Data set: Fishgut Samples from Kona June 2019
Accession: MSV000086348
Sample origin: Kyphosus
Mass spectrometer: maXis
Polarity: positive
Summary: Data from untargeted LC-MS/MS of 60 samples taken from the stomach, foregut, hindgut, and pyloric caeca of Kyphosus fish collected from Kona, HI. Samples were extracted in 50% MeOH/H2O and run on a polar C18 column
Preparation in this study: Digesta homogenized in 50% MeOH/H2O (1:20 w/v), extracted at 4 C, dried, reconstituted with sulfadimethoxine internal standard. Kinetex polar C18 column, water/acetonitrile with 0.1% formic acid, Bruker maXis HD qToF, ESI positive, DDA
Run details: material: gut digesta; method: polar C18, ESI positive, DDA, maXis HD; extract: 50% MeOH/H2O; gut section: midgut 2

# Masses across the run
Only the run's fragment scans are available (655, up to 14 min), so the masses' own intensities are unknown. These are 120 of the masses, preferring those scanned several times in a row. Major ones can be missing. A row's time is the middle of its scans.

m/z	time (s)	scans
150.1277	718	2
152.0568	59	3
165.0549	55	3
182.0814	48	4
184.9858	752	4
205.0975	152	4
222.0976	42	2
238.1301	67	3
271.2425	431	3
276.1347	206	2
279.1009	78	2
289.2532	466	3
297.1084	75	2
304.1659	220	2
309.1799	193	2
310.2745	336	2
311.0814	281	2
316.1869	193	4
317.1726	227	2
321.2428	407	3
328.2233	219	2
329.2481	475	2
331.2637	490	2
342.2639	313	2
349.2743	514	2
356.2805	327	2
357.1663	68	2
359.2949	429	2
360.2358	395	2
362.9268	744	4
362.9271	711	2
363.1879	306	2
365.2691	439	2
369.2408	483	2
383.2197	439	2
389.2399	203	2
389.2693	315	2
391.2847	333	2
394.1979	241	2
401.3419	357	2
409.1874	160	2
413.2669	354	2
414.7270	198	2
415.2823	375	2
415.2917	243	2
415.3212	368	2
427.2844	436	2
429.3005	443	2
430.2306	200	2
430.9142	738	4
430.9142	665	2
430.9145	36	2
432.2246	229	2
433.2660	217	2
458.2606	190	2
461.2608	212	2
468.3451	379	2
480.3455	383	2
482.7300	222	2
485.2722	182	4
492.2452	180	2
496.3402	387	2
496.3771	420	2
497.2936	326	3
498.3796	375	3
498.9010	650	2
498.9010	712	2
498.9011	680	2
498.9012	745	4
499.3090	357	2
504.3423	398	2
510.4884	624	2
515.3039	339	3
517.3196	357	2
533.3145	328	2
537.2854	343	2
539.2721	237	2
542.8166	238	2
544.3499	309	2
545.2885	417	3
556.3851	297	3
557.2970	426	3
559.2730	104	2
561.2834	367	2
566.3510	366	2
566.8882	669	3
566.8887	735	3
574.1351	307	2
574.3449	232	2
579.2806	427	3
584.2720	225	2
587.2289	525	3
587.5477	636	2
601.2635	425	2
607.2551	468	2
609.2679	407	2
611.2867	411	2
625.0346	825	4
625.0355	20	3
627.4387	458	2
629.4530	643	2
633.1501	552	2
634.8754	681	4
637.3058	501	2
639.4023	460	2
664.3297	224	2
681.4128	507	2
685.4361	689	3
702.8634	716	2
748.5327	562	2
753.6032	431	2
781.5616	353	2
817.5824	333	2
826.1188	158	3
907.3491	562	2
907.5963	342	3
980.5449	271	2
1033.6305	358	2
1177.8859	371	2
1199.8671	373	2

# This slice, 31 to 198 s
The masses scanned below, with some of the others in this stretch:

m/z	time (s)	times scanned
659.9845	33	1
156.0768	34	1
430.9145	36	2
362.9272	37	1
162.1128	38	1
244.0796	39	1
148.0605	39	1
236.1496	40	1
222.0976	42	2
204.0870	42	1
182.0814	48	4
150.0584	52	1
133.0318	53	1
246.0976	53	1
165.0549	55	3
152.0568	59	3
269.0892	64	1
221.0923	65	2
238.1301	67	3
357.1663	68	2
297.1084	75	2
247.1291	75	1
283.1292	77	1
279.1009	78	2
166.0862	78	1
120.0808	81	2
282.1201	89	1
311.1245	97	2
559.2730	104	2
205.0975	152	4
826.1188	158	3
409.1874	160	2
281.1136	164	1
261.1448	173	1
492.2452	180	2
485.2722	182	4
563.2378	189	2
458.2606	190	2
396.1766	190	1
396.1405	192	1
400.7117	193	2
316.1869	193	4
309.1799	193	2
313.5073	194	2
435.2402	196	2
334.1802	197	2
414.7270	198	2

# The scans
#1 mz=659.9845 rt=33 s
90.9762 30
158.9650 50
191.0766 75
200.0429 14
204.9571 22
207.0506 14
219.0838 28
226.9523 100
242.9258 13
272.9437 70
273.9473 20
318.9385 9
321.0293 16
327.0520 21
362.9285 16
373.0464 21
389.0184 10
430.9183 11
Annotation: Reads as inorganic or metal-containing ion.

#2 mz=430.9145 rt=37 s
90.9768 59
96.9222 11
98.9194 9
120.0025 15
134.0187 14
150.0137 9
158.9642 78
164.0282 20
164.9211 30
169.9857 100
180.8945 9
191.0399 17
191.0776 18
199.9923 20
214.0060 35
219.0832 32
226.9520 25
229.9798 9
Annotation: Reads as salt cluster ion. This scan alone may not settle the call.

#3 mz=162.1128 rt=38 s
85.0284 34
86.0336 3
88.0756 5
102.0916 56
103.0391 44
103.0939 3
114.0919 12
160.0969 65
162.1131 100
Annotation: The ion is C7H16NO3+.
Peaks: 85.0284: C4H5O2+ | 88.0756: C4H10NO+ loss of C3H6O2 | 102.0916: C5H12NO+ loss of C2H4O2 | 103.0391: C4H7O3+ loss of C3H9N | 114.0919: C6H12NO+ loss of CH4O2 | 162.1131: C7H16NO3+ precursor

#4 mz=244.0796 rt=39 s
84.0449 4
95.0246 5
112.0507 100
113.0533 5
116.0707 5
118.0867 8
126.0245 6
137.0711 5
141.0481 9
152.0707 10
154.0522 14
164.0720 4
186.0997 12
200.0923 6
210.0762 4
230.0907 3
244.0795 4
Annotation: The ion is C8H15NNaO6+. This ion alone may not settle the call.

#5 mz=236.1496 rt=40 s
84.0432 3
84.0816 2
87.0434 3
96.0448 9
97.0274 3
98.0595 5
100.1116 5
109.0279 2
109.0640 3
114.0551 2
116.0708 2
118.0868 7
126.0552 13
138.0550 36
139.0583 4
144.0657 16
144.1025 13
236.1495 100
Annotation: Best ion formula, uncertain: C10H22NO5+. This ion alone may not settle the call.
Peaks: 84.0816: C5H10N+ | 87.0434: C4H7O2+ | 96.0448: C5H6NO+ | 98.0595: C5H8NO+ | 100.1116: C6H14N+ | 109.0279: C6H5O2+ | 109.0640: C7H9O+ | 114.0551: C5H8NO2+ | 116.0708: C5H10NO2+ | 118.0868: C5H12NO2+ | 126.0552: C6H8NO2+ | 138.0550: C7H8NO2+ | 144.1025: C7H14NO2+ loss of C3H8O3 | 236.1495: C10H22NO5+ precursor

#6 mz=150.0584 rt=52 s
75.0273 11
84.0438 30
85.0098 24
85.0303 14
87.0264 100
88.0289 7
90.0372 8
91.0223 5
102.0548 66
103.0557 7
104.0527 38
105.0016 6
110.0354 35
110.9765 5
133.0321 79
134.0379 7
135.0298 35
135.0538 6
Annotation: Ion C5H12NO2S+, likely [M+H]+ of C5H11NO2S; structure open. This scan alone may not settle the call.
Structure candidates for C5H11NO2S [M+H]+, most likely first: Methionine, CSCCC(N)C(=O)O (33%) | 4-amino-4-methylsulfanylbutanoic acid, CSC(N)CCC(=O)O (5%) | something else (62%)
Peaks: 75.0273: C3H7S+ loss of C2H5NO2 | 84.0438: C4H6NO+ | 85.0098: C4H5S+ | 87.0264: C4H7S+ loss of CH5NO2 | 90.0372: C3H8NS+ loss of C2H4O2 | 91.0223: C3H7OS+ loss of C2H5NO | 102.0548: C4H8NO2+ loss of CH4S | 104.0527: C4H10NS+ loss of CH2O2 | 133.0321: C5H9O2S+ loss of NH3

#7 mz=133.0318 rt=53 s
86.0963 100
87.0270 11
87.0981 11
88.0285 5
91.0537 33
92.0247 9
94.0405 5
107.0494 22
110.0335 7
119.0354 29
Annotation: Comes out with scan 6, and the two masses fit one molecule, C5H11NO2S, as [M+H]+ there and [M+H-NH3]+ here. Without that clue: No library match. No formula scored well. Neutral losses: CH2O2 to 87.0270.

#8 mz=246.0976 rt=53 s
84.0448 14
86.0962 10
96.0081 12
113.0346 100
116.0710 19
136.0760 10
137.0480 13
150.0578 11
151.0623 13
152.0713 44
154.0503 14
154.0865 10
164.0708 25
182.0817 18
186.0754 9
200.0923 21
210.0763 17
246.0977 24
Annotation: The ion is C10H16NO6+. Likely class: Carboxylic acids and derivatives.
Peaks: 84.0448: C4H6NO+ | 86.0962: C5H12N+ | 96.0081: C4H2NO2+ | 116.0710: C5H10NO2+ | 136.0760: C8H10NO+ | 137.0480: C7H7NO2+• | 151.0623: C8H9NO2+• | 152.0713: C8H10NO2+ loss of C2H6O4 | 154.0503: C7H8NO3+ loss of C3H8O3 | 154.0865: C8H12NO2+ loss of C2H4O4 | 164.0708: C9H10NO2+ | 182.0817: C9H12NO3+ loss of CH2O2 + H2O | 186.0754: C8H12NO4+ loss of C2H4O2 | 200.0923: C9H14NO4+ loss of CH2O2 | 210.0763: C10H12NO4+ loss of 2 H2O | 246.0977: C10H16NO6+ precursor

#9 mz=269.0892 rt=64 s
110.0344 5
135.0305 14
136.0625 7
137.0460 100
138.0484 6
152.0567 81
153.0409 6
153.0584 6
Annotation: Likely Inosine, O=c1nc[nH]c2c1ncn2C1OC(CO)C(O)C1O (C10H12N4O5, [M+H]+). Likely class: Purine nucleosides.
Structure candidates for C10H12N4O5 [M+H]+, most likely first: Inosine, O=c1nc[nH]c2c1ncn2C1OC(CO)C(O)C1O (80%) | Allopurinol riboside, OCC1OC(n2ncc3c(O)ncnc32)C(O)C1O (4%) | something else (16%)
Peaks: 110.0344: C4H4N3O+ | 135.0305: C5H3N4O+ | 137.0460: C5H5N4O+ | 153.0409: C5H5N4O2+

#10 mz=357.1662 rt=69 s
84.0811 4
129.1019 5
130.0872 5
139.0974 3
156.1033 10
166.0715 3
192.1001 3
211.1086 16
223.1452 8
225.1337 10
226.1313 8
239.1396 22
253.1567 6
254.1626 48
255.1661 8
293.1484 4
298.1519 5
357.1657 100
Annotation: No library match. Tentative formulas, best first: C16H25N2O7+, score 0.25. Neutral losses: C6H10O4 to 211.1086. Fragments with one fitting formula: 139.0974 C6H11N4+, 84.0811 C5H10N+.

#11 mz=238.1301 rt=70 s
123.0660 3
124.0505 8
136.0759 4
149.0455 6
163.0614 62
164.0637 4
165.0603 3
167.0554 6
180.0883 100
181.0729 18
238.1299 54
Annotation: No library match. Tentative formulas, best first: C10H16N5O2+, score 0.90. Under C10H16N5O2+: fragments: 181.0729 C7H9N4O2+, 180.0883 C7H10N5O+, 163.0614 C7H7N4O+, 149.0455 C6H5N4O+, 136.0759 C8H10NO+, 124.0505 C5H6N3O+.

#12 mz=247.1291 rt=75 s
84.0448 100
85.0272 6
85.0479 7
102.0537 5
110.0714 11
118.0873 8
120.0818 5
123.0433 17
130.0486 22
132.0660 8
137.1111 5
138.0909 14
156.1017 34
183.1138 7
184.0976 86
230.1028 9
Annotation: [M+H]+ of C10H18N2O5; best candidate, uncertain: gamma-glutamylvaline, CC(C)C(NC(=O)CCC(N)C(=O)O)C(=O)O. Likely class: Carboxylic acids and derivatives.
Structure candidates for C10H18N2O5 [M+H]+, most likely first: gamma-glutamylvaline, CC(C)C(NC(=O)CCC(N)C(=O)O)C(=O)O (54%) | 2-amino-5-[[(1S)-1-carboxybutyl]amino]-5-oxopentanoic acid, CCCC(NC(=O)CCC(N)C(=O)O)C(=O)O (4%) | H-glu-val-oh, CC(C)C(NC(=O)C(N)CCC(=O)O)C(=O)O (3%) | something else (39%)
Peaks: 84.0448: C4H6NO+ | 118.0873: C5H12NO2+ | 120.0818: C8H10N+ | 123.0433: C7H7O2+ | 132.0660: C5H10NO3+ | 138.0909: C8H12NO+ | 156.1017: C8H14NO2+ loss of C2H5NO3 | 183.1138: C9H15N2O2+ loss of CH2O2 + H2O | 184.0976: C9H14NO3+ loss of CH5NO2 | 230.1028: C10H16NO5+ loss of NH3

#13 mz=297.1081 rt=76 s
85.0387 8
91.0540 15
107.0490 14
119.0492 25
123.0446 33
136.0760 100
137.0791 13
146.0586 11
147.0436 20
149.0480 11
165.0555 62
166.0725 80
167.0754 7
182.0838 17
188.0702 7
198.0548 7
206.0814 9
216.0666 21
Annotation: [M+H]+ of C13H16N2O6; a weak lead is Aspartyltyrosine, NC(CC(=O)O)C(=O)NC(Cc1ccc(O)cc1)C(=O)O or something close to it.
Structure candidates for C13H16N2O6 [M+H]+, most likely first: Aspartyltyrosine, NC(CC(=O)O)C(=O)NC(Cc1ccc(O)cc1)C(=O)O (39%) | NC(CC(=O)NC(Cc1ccc(O)cc1)C(=O)O)C(=O)O (30%) | something else (31%)
Peaks: 91.0540: C7H7+ | 107.0490: C7H7O+ | 119.0492: C8H7O+ | 123.0446: C7H7O2+ | 136.0760: C8H10NO+ | 147.0436: C9H7O2+ | 149.0480: C8H7NO2+• | 165.0555: C9H9O3+ | 182.0838: C12H10N2+• | 188.0702: C11H10NO2+ | 198.0548: C12H8NO2+ | 206.0814: C11H12NO3+ loss of C2H5NO3 | 216.0666: C12H10NO3+

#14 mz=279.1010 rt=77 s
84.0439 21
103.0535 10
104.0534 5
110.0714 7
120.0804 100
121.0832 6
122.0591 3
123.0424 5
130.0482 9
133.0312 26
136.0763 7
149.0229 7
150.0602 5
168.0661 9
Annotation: [M+H]+ of C10H18N2O5S; best candidate, uncertain: gamma-Glutamylmethionine, CSCCC(NC(=O)CCC(N)C(=O)O)C(=O)O. Likely class: Carboxylic acids and derivatives.
Structure candidates for C10H18N2O5S [M+H]+, most likely first: gamma-Glutamylmethionine, CSCCC(NC(=O)CCC(N)C(=O)O)C(=O)O (54%) | something else (46%)
Peaks: 84.0439: C4H6NO+ | 103.0535: C8H7+ | 104.0534: C4H10NS+ | 120.0804: C8H10N+ | 133.0312: C5H9O2S+ | 136.0763: C8H10NO+ | 149.0229: C8H5O3+ | 168.0661: C8H10NO3+

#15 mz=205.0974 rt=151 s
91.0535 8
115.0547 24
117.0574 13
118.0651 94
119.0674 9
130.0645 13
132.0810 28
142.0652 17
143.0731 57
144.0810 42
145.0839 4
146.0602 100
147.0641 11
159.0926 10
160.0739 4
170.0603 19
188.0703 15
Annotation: [M+H]+, C11H12N2O2, NC(Cc1c[nH]c2ccccc12)C(=O)O, Tryptophan [level 2].
Peaks: 91.0535: C7H7+ | 115.0547: C9H7+ loss of C2H6N2O2 | 117.0574: C8H7N+• | 118.0651: C8H8N+ loss of C3H5NO2 | 130.0645: C9H8N+ indolylmethyl (quinolinium) | 132.0810: C9H10N+ loss of C2H3NO2 | 142.0652: C10H8N+ loss of CH5NO2 | 143.0731: C10H9N+• | 144.0810: C10H10N+ loss of CH3NO2 | 146.0602: C9H8NO+ loss of C2H5NO | 159.0926: C10H11N2+ tryptophan immonium | 170.0603: C11H8NO+ loss of H2O + NH3 | 188.0703: C11H10NO2+ loss of NH3

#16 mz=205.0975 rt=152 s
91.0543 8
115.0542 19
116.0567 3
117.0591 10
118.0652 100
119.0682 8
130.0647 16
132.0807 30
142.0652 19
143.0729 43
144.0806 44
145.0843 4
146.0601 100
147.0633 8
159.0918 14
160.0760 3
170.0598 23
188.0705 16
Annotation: Putatively Tryptophan (C11H12N2O2, [M+H]+): C(=O)(O)C(N)Cc1c[nH]c2ccccc12. Class: Organoheterocyclic compounds / Indoles and derivatives.
Peaks: 91.0543: C7H7+ | 115.0542: C9H7+ loss of C2H6N2O2 | 118.0652: C8H8N+ loss of C3H5NO2 | 130.0647: C9H8N+ indolylmethyl (quinolinium) | 132.0807: C9H10N+ loss of C2H3NO2 | 142.0652: C10H8N+ loss of CH5NO2 | 143.0729: C10H9N+• | 144.0806: C10H10N+ loss of CH3NO2 | 146.0601: C9H8NO+ loss of C2H5NO | 159.0918: C10H11N2+ tryptophan immonium | 170.0598: C11H8NO+ loss of H2O + NH3 | 188.0705: C11H10NO2+ loss of NH3

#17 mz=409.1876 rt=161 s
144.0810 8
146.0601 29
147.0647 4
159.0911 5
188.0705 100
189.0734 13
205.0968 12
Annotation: The ion is C22H25N4O4+. Likely class: Indoles and derivatives.
Peaks: 144.0810: C10H10N+ | 146.0601: C9H8NO+ | 159.0911: C10H11N2+ | 188.0705: C11H10NO2+ | 205.0968: C11H13N2O2+

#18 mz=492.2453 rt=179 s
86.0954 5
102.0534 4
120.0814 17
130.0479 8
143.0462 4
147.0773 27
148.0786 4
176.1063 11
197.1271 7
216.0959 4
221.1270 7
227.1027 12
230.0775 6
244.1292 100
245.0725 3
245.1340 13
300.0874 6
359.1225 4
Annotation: Ion C23H34N5O7+, likely [M+H]+ of C23H33N5O7; structure open.
Structure candidates for C23H33N5O7 [M+H]+, most likely first: CC(O)C(N)C(=O)NC(Cc1ccccc1)C(=O)N1CCCC1C(=O)NC(CCC(N)=O)C(=O)O (in silico) (15%) | something else (85%)
Peaks: 120.0814: C8H10N+ | 143.0462: C5H7N2O3+ | 147.0773: C5H11N2O3+ | 176.1063: C11H14NO+ | 227.1027: C10H15N2O4+ | 230.0775: C8H12N3O5+ | 244.1292: C10H18N3O4+ | 300.0874: C16H14NO5+

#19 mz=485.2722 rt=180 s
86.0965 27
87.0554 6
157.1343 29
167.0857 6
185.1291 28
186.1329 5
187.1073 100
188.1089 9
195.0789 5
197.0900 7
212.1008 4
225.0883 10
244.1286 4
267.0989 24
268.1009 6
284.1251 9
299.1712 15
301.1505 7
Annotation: Ion C21H37N6O7+, likely [M+H]+ of C21H36N6O7; structure open. Likely class: Polypeptides.
Structure candidates for C21H36N6O7 [M+H]+, most likely first: CCC(C)C(N)C(=O)NC(C)C(=O)NC(CC(N)=O)C(=O)N1CCCC1C(=O)NC(C)C(=O)O (in silico) (7%) | CC(C)CC(N)C(=O)NC(C)C(=O)NC(CC(N)=O)C(=O)N1CCCC1C(=O)NC(C)C(=O)O (in silico) (6%) | CCC(C)C(NC(=O)C(C)N)C(=O)NC(CC(N)=O)C(=O)N1CCCC1C(=O)NC(C)C(=O)O (in silico) (3%) | something else (84%)
Peaks: 86.0965: C5H12N+ | 87.0554: C3H7N2O+ | 157.1343: C8H17N2O+ | 167.0857: C13H11+ | 185.1291: C9H17N2O2+ | 187.1073: C8H15N2O3+ | 225.0883: C11H9N6+ | 267.0989: C12H15N2O5+ | 284.1251: C12H18N3O5+ | 299.1712: C13H23N4O4+ | 301.1505: C12H21N4O5+

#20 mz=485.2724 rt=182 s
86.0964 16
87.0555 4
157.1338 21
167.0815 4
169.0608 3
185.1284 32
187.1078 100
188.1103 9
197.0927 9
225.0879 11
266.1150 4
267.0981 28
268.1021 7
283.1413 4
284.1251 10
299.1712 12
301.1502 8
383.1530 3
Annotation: Ion C21H37N6O7+, likely [M+H]+ of C21H36N6O7; structure open. Likely class: Polypeptides.
Structure candidates for C21H36N6O7 [M+H]+, most likely first: CCC(C)C(N)C(=O)NC(C)C(=O)NC(CC(N)=O)C(=O)N1CCCC1C(=O)NC(C)C(=O)O (in silico) (7%) | CC(C)CC(N)C(=O)NC(C)C(=O)NC(CC(N)=O)C(=O)N1CCCC1C(=O)NC(C)C(=O)O (in silico) (6%) | CCC(C)C(NC(=O)C(C)N)C(=O)NC(CC(N)=O)C(=O)N1CCCC1C(=O)NC(C)C(=O)O (in silico) (3%) | something else (84%)
Peaks: 86.0964: C5H12N+ | 157.1338: C8H17N2O+ | 185.1284: C9H17N2O2+ | 187.1078: C8H15N2O3+ | 197.0927: C9H13N2O3+ | 267.0981: C12H15N2O5+ | 284.1251: C12H18N3O5+ | 299.1712: C13H23N4O4+ | 301.1502: C12H21N4O5+

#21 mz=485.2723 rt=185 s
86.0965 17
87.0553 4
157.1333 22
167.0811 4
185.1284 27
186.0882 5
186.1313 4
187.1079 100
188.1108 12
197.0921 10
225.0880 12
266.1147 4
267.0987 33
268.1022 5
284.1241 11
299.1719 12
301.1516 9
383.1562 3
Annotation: Ion C21H37N6O7+, likely [M+H]+ of C21H36N6O7; structure open. Likely class: Polypeptides.
Structure candidates for C21H36N6O7 [M+H]+, most likely first: CCC(C)C(N)C(=O)NC(C)C(=O)NC(CC(N)=O)C(=O)N1CCCC1C(=O)NC(C)C(=O)O (in silico) (7%) | CC(C)CC(N)C(=O)NC(C)C(=O)NC(CC(N)=O)C(=O)N1CCCC1C(=O)NC(C)C(=O)O (in silico) (6%) | CCC(C)C(NC(=O)C(C)N)C(=O)NC(CC(N)=O)C(=O)N1CCCC1C(=O)NC(C)C(=O)O (in silico) (3%) | something else (84%)
Peaks: 86.0965: C5H12N+ | 87.0553: C3H7N2O+ | 157.1333: C8H17N2O+ | 167.0811: C8H11N2O2+ | 185.1284: C9H17N2O2+ | 186.0882: C7H12N3O3+ | 187.1079: C8H15N2O3+ | 197.0921: C9H13N2O3+ | 267.0987: C12H15N2O5+ | 284.1241: C12H18N3O5+ | 299.1719: C13H23N4O4+ | 301.1516: C12H21N4O5+

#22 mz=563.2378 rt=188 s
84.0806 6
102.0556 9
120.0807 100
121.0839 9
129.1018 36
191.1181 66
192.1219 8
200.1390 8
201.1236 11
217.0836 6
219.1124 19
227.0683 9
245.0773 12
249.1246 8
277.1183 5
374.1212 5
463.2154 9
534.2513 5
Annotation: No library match. No formula scored well. Fragments with one fitting formula: 120.0807 C8H10N+, 102.0556 C4H8NO2+, 84.0806 C5H10N+.

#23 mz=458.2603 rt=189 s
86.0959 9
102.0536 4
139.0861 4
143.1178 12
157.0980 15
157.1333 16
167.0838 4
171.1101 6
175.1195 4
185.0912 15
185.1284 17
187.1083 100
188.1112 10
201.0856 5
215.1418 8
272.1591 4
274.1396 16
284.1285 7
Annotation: [M+H]+ of C20H35N5O7; a weak lead is CC(C)CC(NC(=O)C(C)NC(=O)C1CCCN1C(=O)C(N)CO)C(=O)NC(C)C(=O)O or something close to it.
Peaks: 86.0959: C5H12N+ | 143.1178: C7H15N2O+ | 157.0980: C7H13N2O2+ | 157.1333: C8H17N2O+ | 185.0912: C6H11N5O2+• | 185.1284: C9H17N2O2+ | 187.1083: C8H15N2O3+ | 274.1396: C11H20N3O5+ | 284.1285: C17H18NO3+

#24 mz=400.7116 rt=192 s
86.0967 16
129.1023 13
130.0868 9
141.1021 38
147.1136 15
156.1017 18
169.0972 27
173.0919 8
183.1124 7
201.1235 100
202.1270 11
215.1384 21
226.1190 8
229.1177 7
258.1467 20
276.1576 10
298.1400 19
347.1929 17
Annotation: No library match. No formula scored well. Fragments with one fitting formula: 173.0919 C7H13N2O3+, 169.0972 C8H13N2O2+, 141.1021 C7H13N2O+, 130.0868 C6H12NO2+, 129.1023 C6H13N2O+, 86.0967 C5H12N+.

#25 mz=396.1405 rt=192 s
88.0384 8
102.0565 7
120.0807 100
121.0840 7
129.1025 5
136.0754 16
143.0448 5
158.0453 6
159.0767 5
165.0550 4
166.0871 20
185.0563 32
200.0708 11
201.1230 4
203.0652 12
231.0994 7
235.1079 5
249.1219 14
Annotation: [M+H]+ of C17H21N3O8; probably Asp-Asp-Phe, NC(CC(=O)O)C(=O)NC(CC(=O)O)C(=O)NC(Cc1ccccc1)C(=O)O or a near isomer.
Peaks: 120.0807: C8H10N+ | 129.1025: C6H13N2O+ | 136.0754: C8H10NO+ | 143.0448: C5H7N2O3+ | 158.0453: C6H8NO4+ | 159.0767: C6H11N2O3+ | 165.0550: C9H9O3+ | 166.0871: C9H12NO2+ | 185.0563: C7H9N2O4+ | 200.0708: C12H10NO2+ | 201.1230: C9H17N2O3+ | 235.1079: C12H15N2O3+

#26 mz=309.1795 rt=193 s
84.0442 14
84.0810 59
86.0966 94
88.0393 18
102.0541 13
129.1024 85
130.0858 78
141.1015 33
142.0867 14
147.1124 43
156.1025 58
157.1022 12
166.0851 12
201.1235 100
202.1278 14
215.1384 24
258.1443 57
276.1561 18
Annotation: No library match. No formula scored well. Fragments with one fitting formula: 156.1025 C8H14NO2+, 147.1124 C6H15N2O2+, 142.0867 C7H12NO2+, 129.1024 C6H13N2O+, 88.0393 C3H6NO2+, 86.0966 C5H12N+, 84.0810 C5H10N+, 84.0442 C4H6NO+.

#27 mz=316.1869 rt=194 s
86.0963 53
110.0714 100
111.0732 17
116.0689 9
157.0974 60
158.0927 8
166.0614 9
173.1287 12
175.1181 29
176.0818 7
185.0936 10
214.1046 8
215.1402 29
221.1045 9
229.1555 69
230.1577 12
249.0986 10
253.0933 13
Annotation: Ion C14H26N3O5+, likely [M+H]+ of C14H25N3O5; structure open.
Structure candidates for C14H25N3O5 [M+H]+, most likely first: Ser-Pro-Leu, CC(C)CC(NC(=O)C1CCCN1C(=O)C(N)CO)C(=O)O (15%) | Ser-Pro-Ile, CCC(C)C(NC(=O)C1CCCN1C(=O)C(N)CO)C(=O)O (10%) | Ser-Leu-Pro, CC(C)CC(NC(=O)C(N)CO)C(=O)N1CCCC1C(=O)O (5%) | something else (70%)
Peaks: 86.0963: C5H12N+ | 110.0714: C5H8N3+ | 157.0974: C7H13N2O2+ | 158.0927: C6H12N3O2+ | 166.0614: C7H8N3O2+ | 173.1287: C8H17N2O2+ | 229.1555: C11H21N2O3+ loss of C3H5NO2

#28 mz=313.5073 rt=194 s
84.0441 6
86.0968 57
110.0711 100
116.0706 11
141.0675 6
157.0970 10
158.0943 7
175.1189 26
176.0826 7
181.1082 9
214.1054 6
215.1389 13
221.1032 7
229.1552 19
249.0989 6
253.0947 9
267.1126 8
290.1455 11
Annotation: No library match. No formula scored well. Fragments with one fitting formula: 110.0711 C5H8N3+, 86.0968 C5H12N+, 84.0441 C4H6NO+.

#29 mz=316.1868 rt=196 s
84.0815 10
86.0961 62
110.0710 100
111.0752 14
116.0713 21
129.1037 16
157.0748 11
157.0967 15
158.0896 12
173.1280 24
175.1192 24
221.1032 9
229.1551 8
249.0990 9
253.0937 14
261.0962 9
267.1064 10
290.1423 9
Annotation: Best ion formula, uncertain: C14H26N3O5+.
Structure candidates for C14H25N3O5 [M+H]+, most likely first: Ser-Leu-Pro, CC(C)CC(NC(=O)C(N)CO)C(=O)N1CCCC1C(=O)O (23%) | Leu-Ser-Pro, CC(C)CC(N)C(=O)NC(CO)C(=O)N1CCCC1C(=O)O (15%) | Ser-Ile-Pro, CCC(C)C(NC(=O)C(N)CO)C(=O)N1CCCC1C(=O)O (14%) | Ile-Ser-Pro, CCC(C)C(N)C(=O)NC(CO)C(=O)N1CCCC1C(=O)O (4%) | something else (44%)
Peaks: 84.0815: C5H10N+ | 86.0961: C5H12N+ | 110.0710: C5H8N3+ | 116.0713: C5H10NO2+ | 157.0967: C7H13N2O2+ | 173.1280: C8H17N2O2+ | 229.1551: C11H21N2O3+ loss of C3H5NO2

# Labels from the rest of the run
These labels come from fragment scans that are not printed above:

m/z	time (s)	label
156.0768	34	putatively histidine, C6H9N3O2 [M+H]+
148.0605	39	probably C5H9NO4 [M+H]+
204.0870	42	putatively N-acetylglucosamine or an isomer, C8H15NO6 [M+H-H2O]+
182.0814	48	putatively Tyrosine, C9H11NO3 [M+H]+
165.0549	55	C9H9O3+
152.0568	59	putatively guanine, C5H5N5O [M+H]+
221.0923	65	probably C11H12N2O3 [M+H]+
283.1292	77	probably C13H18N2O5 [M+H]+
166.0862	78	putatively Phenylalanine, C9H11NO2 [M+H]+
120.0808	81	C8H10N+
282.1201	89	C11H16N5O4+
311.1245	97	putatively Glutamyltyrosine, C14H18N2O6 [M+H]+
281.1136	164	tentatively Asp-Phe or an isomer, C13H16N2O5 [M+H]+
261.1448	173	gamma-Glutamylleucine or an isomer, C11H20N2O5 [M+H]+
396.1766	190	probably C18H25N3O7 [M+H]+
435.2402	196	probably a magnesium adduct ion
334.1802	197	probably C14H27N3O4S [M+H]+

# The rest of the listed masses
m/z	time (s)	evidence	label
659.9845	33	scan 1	probably an inorganic or metal-containing ion
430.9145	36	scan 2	probably a salt cluster ion
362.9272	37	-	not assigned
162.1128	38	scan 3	C7H16NO3+
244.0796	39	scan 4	probably C8H15NNaO6+
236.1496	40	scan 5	tentatively C10H22NO5+
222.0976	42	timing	probably [M+H]+ of the molecule that gives 204.0870 (putatively N-acetylglucosamine or an isomer)
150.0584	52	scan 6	probably C5H11NO2S [M+H]+
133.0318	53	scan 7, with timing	probably [M+H-NH3]+ of the molecule that gives 150.0584 (C5H11NO2S)
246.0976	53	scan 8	C10H16NO6+
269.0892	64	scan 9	likely Inosine, C10H12N4O5 [M+H]+
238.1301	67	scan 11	not assigned
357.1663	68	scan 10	not assigned
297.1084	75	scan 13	tentatively Aspartyltyrosine or an isomer, C13H16N2O6 [M+H]+
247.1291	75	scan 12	tentatively gamma-glutamylvaline, C10H18N2O5 [M+H]+
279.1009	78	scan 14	tentatively gamma-Glutamylmethionine, C10H18N2O5S [M+H]+
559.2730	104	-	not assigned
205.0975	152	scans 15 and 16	putatively Tryptophan, C11H12N2O2 [M+H]+
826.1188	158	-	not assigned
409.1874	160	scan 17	C22H25N4O4+
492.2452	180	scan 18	probably C23H33N5O7 [M+H]+
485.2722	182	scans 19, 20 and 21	probably C21H36N6O7 [M+H]+
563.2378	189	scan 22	not assigned
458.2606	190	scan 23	tentatively CC(C)CC(NC(=O)C(C)NC(=O)C1CCCN1C(=O)C(N)CO)C(=O)NC(C)C(=O)O or an isomer, C20H35N5O7 [M+H]+
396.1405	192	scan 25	likely Asp-Asp-Phe or an isomer, C17H21N3O8 [M+H]+
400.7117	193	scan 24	not assigned
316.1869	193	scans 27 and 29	probably C14H25N3O5 [M+H]+
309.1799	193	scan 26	not assigned
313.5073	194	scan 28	not assigned
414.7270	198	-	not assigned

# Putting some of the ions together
- At 42 s, 2 masses probably come from one molecule, putatively N-acetylglucosamine or an isomer (C8H15NO6): 204.0870 [M+H-H2O]+ and 222.0976 [M+H]+.
- At 52 s, 2 masses probably come from one molecule, C5H11NO2S: 150.0584 [M+H]+ and 133.0318 [M+H-NH3]+.